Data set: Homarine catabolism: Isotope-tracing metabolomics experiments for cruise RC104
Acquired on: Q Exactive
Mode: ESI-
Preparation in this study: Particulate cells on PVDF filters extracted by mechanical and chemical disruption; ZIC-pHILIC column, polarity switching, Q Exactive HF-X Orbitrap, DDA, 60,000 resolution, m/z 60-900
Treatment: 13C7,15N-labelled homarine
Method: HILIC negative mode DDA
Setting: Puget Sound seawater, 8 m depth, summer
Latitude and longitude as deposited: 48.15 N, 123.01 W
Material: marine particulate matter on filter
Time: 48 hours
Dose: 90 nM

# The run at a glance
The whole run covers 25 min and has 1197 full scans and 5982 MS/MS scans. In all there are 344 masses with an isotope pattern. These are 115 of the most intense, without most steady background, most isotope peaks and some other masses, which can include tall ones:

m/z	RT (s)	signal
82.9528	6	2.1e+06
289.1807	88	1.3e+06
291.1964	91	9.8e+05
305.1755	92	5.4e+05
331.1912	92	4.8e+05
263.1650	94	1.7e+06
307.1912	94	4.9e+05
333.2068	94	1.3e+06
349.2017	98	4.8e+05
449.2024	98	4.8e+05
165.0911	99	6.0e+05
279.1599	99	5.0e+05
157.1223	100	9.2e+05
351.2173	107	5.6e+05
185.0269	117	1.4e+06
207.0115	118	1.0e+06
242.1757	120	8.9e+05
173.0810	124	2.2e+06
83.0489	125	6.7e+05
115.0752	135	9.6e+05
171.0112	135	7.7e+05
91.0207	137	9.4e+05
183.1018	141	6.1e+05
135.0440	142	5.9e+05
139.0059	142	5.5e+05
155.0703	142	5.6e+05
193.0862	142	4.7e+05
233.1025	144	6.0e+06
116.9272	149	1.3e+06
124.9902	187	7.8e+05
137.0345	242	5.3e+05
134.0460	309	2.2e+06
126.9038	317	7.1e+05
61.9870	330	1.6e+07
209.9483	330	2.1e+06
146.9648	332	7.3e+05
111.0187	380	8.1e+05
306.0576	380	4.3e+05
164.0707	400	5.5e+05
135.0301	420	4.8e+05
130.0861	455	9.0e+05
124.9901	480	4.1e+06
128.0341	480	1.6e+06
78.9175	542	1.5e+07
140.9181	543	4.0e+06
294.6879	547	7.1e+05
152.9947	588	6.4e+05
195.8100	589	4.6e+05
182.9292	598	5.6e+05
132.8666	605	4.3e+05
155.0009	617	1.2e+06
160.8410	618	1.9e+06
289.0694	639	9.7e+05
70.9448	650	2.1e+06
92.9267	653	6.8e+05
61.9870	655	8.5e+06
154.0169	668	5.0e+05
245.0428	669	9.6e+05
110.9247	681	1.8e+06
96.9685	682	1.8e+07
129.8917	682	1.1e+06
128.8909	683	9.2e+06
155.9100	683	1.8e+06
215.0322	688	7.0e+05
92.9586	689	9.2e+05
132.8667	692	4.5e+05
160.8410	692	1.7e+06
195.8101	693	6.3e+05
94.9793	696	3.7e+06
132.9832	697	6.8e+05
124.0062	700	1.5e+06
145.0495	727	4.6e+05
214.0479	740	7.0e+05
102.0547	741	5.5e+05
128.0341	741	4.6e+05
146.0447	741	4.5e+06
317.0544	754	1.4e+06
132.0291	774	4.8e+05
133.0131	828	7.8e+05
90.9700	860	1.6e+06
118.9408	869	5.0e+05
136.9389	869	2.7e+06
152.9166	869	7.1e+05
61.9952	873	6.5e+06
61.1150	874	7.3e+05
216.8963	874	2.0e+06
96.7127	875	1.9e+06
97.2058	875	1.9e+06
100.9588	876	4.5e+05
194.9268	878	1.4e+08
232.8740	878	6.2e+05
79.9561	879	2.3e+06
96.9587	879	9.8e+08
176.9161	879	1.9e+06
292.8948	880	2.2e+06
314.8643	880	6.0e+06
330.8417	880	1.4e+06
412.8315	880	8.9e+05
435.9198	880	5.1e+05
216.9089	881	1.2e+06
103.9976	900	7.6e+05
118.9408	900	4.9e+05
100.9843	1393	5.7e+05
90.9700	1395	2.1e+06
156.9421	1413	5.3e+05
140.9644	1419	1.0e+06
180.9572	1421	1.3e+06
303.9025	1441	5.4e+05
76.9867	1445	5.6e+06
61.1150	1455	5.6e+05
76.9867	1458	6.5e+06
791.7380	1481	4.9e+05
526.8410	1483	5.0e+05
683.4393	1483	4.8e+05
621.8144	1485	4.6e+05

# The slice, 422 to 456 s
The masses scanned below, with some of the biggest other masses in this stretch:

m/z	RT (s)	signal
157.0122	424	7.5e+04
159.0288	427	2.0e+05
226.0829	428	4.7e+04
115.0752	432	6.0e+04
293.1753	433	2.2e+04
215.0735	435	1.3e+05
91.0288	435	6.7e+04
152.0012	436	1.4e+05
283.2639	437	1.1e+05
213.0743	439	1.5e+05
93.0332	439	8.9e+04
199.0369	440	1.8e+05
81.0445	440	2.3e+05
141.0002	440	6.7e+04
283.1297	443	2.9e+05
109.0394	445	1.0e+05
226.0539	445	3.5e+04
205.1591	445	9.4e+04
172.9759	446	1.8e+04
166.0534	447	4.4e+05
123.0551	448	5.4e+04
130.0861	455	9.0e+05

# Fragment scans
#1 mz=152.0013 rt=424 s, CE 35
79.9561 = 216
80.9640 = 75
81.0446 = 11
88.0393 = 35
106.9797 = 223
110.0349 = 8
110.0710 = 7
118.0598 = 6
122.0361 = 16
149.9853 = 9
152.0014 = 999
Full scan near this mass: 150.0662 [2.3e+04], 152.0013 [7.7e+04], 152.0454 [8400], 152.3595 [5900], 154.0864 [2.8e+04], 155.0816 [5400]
Ion C3H6NO4S-, likely [M-H]- of C3H7NO4S; structure open. Class: Organic sulfonic acids and derivatives.
Peak assignments:
- 152.0014 C3H6NO4S- precursor
- 106.9797 C2H3O3S- (CH3NO lost)
- 88.0393 C3H6NO2- (O2S lost)
- 80.9640 HO3S- (C3H5NO lost)
Chance of each structure for C3H7NO4S [M-H]-:
- 2-formamidoethanesulfonic acid, O=CNCCS(=O)(=O)O (in silico), p=0.19
- none of these, p=0.81

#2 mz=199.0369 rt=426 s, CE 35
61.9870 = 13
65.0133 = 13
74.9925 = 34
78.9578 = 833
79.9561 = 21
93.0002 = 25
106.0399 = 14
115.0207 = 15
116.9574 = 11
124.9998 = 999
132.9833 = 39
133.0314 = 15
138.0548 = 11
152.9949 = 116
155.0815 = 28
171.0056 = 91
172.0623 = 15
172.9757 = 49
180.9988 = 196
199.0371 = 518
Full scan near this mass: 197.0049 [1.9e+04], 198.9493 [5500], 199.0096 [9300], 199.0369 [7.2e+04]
Best ion formula, uncertain: C5H12O6P-.
Peak assignments:
- 199.0371 C5H12O6P- precursor
- 171.0056 C3H8O6P- (C2H4 lost)
- 152.9949 C3H6O5P- (C2H6O lost)
- 124.9998 C2H6O4P- (C3H6O2 lost)
- 78.9578 O3P-

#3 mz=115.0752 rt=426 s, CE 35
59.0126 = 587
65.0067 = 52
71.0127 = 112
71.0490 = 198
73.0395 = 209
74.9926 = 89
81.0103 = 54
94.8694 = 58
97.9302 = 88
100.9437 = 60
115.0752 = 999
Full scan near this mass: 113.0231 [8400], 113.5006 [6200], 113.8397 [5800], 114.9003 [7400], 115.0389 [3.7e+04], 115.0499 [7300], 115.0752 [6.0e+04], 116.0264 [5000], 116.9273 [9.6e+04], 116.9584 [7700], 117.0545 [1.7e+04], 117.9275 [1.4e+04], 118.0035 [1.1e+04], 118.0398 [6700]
Losses from the precursor: C4H8 to 59.0126. Low-mass fragments fit 73.0395 C2H5N2O-, 71.0127 C3H3O2-, 59.0126 C2H3O2-.

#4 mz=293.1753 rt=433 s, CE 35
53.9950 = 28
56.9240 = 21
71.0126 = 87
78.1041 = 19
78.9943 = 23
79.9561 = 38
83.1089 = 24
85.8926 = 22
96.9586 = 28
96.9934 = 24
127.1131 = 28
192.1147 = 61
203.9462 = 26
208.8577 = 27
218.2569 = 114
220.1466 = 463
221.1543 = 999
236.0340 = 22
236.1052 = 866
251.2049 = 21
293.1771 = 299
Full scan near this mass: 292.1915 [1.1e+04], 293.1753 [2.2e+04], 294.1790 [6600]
Ion formula C17H25O4-; adduct and structure open. A better scan would help confirm this.

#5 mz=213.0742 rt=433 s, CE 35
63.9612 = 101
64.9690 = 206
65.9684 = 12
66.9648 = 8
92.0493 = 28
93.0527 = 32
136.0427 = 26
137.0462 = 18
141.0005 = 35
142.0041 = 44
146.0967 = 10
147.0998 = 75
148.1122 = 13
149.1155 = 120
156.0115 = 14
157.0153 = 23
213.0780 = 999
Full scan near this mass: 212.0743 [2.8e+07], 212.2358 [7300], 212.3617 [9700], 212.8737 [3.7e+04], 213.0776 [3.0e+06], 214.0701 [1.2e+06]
Low-mass fragments fit 92.0493 C6H6N-. The spectrum may be mixed.

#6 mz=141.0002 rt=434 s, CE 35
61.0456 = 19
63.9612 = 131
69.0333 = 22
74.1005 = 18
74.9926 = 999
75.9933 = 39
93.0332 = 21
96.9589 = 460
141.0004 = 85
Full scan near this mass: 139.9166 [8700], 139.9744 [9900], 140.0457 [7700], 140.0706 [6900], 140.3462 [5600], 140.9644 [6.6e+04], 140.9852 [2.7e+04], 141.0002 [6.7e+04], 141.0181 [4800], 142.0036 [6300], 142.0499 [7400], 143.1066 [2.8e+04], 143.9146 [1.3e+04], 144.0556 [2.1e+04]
Reads as inorganic or metal-containing ion. A better scan would help confirm this. The spectrum may be mixed.

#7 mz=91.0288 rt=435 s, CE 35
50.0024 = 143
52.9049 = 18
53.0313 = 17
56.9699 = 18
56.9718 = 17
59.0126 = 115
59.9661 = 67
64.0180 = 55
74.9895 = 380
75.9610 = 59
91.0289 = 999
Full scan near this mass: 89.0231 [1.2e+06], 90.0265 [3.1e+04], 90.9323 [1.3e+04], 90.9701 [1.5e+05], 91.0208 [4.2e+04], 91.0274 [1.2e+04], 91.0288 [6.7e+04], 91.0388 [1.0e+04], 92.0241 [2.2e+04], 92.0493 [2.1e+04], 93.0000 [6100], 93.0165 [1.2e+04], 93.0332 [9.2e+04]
Low-mass fragments fit 64.0180 C4H2N-. The spectrum may be mixed.

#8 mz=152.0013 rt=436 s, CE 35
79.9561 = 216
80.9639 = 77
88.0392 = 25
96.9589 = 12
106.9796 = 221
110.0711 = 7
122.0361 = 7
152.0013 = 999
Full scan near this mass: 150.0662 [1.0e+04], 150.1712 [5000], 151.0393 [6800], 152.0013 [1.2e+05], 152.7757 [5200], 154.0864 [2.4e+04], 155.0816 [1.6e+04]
Ion C3H6NO4S-, likely [M-H]- of C3H7NO4S; structure open. Class: Organic sulfonic acids and derivatives.
Peak assignments:
- 152.0013 C3H6NO4S- precursor
- 106.9796 C2H3O3S- (CH3NO lost)
- 96.9589 HO4S- (C3H5N lost)
- 88.0392 C3H6NO2- (O2S lost)
- 80.9639 HO3S- (C3H5NO lost)
Chance of each structure for C3H7NO4S [M-H]-:
- 2-formamidoethanesulfonic acid, O=CNCCS(=O)(=O)O (in silico), p=0.19
- none of these, p=0.81

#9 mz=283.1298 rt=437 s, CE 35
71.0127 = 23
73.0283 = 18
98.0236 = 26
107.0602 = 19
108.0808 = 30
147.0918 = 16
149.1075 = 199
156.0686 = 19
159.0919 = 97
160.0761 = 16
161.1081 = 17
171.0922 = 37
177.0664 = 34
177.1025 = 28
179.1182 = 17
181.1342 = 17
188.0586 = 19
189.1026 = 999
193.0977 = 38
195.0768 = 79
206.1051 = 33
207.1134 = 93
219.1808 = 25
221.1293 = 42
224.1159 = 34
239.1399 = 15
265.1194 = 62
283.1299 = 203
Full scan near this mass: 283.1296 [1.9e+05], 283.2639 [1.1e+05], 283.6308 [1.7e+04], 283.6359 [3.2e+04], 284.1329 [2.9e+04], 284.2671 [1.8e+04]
Ion formula C13H19N2O5-; adduct and structure open. This ion alone may not settle the call.

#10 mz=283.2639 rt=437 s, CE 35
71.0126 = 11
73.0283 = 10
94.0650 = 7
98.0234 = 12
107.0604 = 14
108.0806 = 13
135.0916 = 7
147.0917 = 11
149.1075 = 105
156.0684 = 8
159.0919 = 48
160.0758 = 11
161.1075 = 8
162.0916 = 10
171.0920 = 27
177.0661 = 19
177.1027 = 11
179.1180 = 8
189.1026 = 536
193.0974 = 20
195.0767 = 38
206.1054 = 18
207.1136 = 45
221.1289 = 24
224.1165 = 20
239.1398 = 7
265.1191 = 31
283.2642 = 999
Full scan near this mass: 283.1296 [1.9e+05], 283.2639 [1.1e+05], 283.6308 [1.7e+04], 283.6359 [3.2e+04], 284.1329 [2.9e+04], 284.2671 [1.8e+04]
Not annotated. The spectrum may be mixed.

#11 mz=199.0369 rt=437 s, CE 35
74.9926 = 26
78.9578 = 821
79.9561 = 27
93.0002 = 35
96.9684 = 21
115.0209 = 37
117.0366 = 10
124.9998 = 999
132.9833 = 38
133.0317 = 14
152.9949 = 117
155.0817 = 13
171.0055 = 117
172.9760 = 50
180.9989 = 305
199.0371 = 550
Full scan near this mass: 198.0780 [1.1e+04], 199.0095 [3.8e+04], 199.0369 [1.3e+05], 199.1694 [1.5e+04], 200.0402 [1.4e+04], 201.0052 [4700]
Best ion formula, uncertain: C5H12O6P-.
Peak assignments:
- 199.0371 C5H12O6P- precursor
- 171.0055 C3H8O6P- (C2H4 lost)
- 152.9949 C3H6O5P- (C2H6O lost)
- 124.9998 C2H6O4P- (C3H6O2 lost)
- 78.9578 O3P-

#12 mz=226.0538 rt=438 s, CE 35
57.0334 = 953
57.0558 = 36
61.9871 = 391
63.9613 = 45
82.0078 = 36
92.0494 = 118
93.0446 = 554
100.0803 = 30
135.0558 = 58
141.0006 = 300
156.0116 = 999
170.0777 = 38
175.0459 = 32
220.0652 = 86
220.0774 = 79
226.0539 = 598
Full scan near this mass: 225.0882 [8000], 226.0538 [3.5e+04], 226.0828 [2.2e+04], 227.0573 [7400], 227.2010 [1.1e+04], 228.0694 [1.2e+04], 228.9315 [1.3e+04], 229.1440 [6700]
Low-mass fragments fit 92.0494 C6H6N-, 57.0334 C3H5O-.

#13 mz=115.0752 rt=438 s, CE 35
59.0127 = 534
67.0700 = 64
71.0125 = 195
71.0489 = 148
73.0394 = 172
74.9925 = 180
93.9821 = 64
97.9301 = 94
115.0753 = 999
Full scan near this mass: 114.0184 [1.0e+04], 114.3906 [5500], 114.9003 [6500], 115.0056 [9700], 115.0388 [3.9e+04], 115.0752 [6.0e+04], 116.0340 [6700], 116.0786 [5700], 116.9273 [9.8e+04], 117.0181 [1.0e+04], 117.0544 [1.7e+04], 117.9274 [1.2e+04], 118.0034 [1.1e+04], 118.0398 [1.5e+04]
Losses from the precursor: C4H8 to 59.0127. Low-mass fragments fit 73.0394 C2H5N2O-, 71.0125 C3H3O2-, 59.0127 C2H3O2-.

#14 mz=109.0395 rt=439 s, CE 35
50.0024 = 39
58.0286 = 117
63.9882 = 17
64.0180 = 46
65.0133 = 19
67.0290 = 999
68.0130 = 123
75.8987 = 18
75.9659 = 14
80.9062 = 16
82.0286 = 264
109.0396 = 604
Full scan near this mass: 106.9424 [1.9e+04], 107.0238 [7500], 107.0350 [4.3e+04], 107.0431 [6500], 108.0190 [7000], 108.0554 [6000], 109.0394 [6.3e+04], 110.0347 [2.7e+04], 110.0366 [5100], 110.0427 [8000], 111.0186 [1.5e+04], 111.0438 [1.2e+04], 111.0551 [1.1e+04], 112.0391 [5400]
Losses from the precursor: HCN to 82.0286, C2H2O to 67.0290. Low-mass fragments fit 82.0286 C4H4NO-, 68.0130 C3H2NO-, 67.0290 C3H3N2-.

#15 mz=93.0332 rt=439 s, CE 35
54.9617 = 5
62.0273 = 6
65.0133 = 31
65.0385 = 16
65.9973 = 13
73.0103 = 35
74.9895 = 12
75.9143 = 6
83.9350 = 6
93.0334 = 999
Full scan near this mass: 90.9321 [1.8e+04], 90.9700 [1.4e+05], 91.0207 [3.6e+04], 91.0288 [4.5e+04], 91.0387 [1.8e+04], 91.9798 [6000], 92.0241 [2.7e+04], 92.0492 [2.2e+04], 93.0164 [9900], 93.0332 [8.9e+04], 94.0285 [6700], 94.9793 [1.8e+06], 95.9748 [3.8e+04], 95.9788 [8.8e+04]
Losses from the precursor: CO to 65.0385. Low-mass fragments fit 65.0385 C5H5-.

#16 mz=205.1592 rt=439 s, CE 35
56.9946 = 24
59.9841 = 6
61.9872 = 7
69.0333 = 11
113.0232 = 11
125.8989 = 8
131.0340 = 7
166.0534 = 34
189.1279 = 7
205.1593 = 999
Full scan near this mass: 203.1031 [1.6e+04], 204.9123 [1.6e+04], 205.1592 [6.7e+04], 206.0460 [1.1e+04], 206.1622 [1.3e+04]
Best ion formula, uncertain: C14H21O-. A better scan would help confirm this.

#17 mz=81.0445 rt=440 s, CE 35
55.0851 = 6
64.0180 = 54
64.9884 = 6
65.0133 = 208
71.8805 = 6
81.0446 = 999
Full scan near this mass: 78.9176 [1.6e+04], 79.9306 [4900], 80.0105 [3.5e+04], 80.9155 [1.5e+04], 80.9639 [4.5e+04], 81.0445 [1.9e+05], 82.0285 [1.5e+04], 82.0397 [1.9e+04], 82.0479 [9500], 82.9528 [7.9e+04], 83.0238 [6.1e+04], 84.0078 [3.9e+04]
Best ion formula, uncertain: C4H5N2-.
Peak assignments:
- 81.0446 C4H5N2- precursor
- 65.0133 C3HN2- (CH4 lost)
- 64.0180 C4H2N- (NH3 lost)

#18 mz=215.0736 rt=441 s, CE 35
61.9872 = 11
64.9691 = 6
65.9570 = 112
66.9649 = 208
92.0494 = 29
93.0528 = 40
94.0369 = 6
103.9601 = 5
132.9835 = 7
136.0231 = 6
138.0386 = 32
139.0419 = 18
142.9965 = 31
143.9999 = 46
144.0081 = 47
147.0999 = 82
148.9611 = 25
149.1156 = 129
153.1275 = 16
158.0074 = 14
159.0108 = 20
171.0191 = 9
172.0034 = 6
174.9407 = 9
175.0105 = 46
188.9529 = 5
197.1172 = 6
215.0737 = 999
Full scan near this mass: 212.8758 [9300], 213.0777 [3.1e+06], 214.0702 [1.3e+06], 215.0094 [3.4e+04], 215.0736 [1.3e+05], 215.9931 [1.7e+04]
No annotation.

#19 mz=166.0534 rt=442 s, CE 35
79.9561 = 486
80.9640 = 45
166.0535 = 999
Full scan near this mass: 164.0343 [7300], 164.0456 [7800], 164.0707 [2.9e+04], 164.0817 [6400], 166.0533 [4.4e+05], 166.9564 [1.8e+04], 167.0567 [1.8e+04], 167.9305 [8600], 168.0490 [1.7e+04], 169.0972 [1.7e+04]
Reads as inorganic or metal-containing ion. A better scan would help confirm this.

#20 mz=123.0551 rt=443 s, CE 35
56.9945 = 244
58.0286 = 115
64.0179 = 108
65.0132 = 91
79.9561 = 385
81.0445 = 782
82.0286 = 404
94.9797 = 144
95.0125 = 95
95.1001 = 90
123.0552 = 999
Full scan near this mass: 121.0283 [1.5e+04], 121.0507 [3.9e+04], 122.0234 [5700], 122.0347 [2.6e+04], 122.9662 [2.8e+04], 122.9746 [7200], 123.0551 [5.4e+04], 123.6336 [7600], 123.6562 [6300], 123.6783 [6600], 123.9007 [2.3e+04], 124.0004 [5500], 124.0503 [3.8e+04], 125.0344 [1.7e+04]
Ion C6H7N2O-, likely [M-H]- of C6H8N2O; structure open.
Peak assignments:
- 123.0552 C6H7N2O- precursor
- 82.0286 C4H4NO- (C2H3N lost)
- 81.0445 C4H5N2- (C2H2O lost)
- 65.0132 C3HN2- (C3H6O lost)
- 64.0179 C4H2N- (C2H5NO lost)
- 58.0286 C2H4NO- (C4H3N lost)

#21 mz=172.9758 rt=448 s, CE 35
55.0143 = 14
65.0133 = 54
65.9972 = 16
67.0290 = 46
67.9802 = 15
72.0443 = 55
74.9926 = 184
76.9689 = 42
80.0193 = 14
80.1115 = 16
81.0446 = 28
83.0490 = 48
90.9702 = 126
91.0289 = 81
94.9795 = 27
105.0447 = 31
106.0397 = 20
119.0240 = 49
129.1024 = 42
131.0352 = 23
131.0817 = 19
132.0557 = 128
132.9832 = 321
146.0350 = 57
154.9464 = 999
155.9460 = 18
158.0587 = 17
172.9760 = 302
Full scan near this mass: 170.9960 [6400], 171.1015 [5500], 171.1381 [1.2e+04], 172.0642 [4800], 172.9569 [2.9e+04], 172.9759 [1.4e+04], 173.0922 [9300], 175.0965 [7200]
Not annotated. The spectrum may be mixed.

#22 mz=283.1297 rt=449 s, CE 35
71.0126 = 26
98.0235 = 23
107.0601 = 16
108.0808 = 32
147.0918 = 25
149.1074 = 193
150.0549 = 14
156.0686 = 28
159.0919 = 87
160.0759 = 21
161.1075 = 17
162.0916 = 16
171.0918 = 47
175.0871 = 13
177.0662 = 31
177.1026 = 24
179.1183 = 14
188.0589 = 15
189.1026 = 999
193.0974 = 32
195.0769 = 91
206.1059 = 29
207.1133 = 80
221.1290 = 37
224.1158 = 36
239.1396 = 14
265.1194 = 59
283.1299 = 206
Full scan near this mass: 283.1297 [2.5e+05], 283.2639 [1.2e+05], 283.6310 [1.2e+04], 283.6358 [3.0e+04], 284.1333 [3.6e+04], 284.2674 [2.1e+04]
Best ion formula, uncertain: C13H19N2O5-. This ion alone may not settle the call.

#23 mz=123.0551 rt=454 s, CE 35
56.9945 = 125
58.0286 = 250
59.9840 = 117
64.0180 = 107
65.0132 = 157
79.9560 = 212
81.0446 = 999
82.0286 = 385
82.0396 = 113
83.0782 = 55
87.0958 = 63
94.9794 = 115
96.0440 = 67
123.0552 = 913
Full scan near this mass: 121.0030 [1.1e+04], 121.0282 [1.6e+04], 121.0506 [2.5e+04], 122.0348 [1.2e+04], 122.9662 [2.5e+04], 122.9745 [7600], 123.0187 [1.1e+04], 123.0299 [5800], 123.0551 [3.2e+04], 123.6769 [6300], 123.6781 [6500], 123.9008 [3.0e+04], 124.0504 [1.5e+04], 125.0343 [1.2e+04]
Ion C6H7N2O-, likely [M-H]- of C6H8N2O; structure open. The spectrum may be mixed.
Peak assignments:
- 123.0552 C6H7N2O- precursor
- 96.0440 C5H6NO- (HCN lost)
- 82.0286 C4H4NO- (C2H3N lost)
- 81.0446 C4H5N2- (C2H2O lost)
- 65.0132 C3HN2- (C3H6O lost)
- 64.0180 C4H2N- (C2H5NO lost)
- 58.0286 C2H4NO- (C4H3N lost)

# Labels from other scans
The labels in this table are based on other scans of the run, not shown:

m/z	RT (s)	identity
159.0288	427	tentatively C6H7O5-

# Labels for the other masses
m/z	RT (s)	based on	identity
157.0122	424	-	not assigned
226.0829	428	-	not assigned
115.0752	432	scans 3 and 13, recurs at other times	not assigned (perhaps background, or a peak's tail)
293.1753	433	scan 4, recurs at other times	probably C17H25O4- (perhaps background, or a peak's tail)
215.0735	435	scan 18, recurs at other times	not assigned (perhaps background, or a peak's tail)
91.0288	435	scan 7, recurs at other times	not assigned (perhaps background, or a peak's tail)
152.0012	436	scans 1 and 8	probably C3H7NO4S [M-H]-
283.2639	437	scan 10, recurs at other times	not assigned (perhaps background, or a peak's tail)
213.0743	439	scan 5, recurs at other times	not assigned (perhaps background, or a peak's tail)
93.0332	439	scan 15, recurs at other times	not assigned (perhaps background, or a peak's tail)
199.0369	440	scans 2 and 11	tentatively C5H12O6P-
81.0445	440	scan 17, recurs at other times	tentatively C4H5N2- (perhaps background, or a peak's tail)
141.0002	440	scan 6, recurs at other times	probably an inorganic or metal-containing ion (perhaps background, or a peak's tail)
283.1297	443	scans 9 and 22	probably C13H19N2O5-
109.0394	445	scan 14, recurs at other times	not assigned (perhaps background, or a peak's tail)
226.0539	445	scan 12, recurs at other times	not assigned (perhaps background, or a peak's tail)
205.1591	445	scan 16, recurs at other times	tentatively C14H21O- (perhaps background, or a peak's tail)
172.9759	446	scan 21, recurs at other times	not assigned (perhaps background, or a peak's tail)
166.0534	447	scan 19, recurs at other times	probably an inorganic or metal-containing ion (perhaps background, or a peak's tail)
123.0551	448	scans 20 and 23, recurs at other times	probably C6H8N2O [M-H]- (perhaps background, or a peak's tail)
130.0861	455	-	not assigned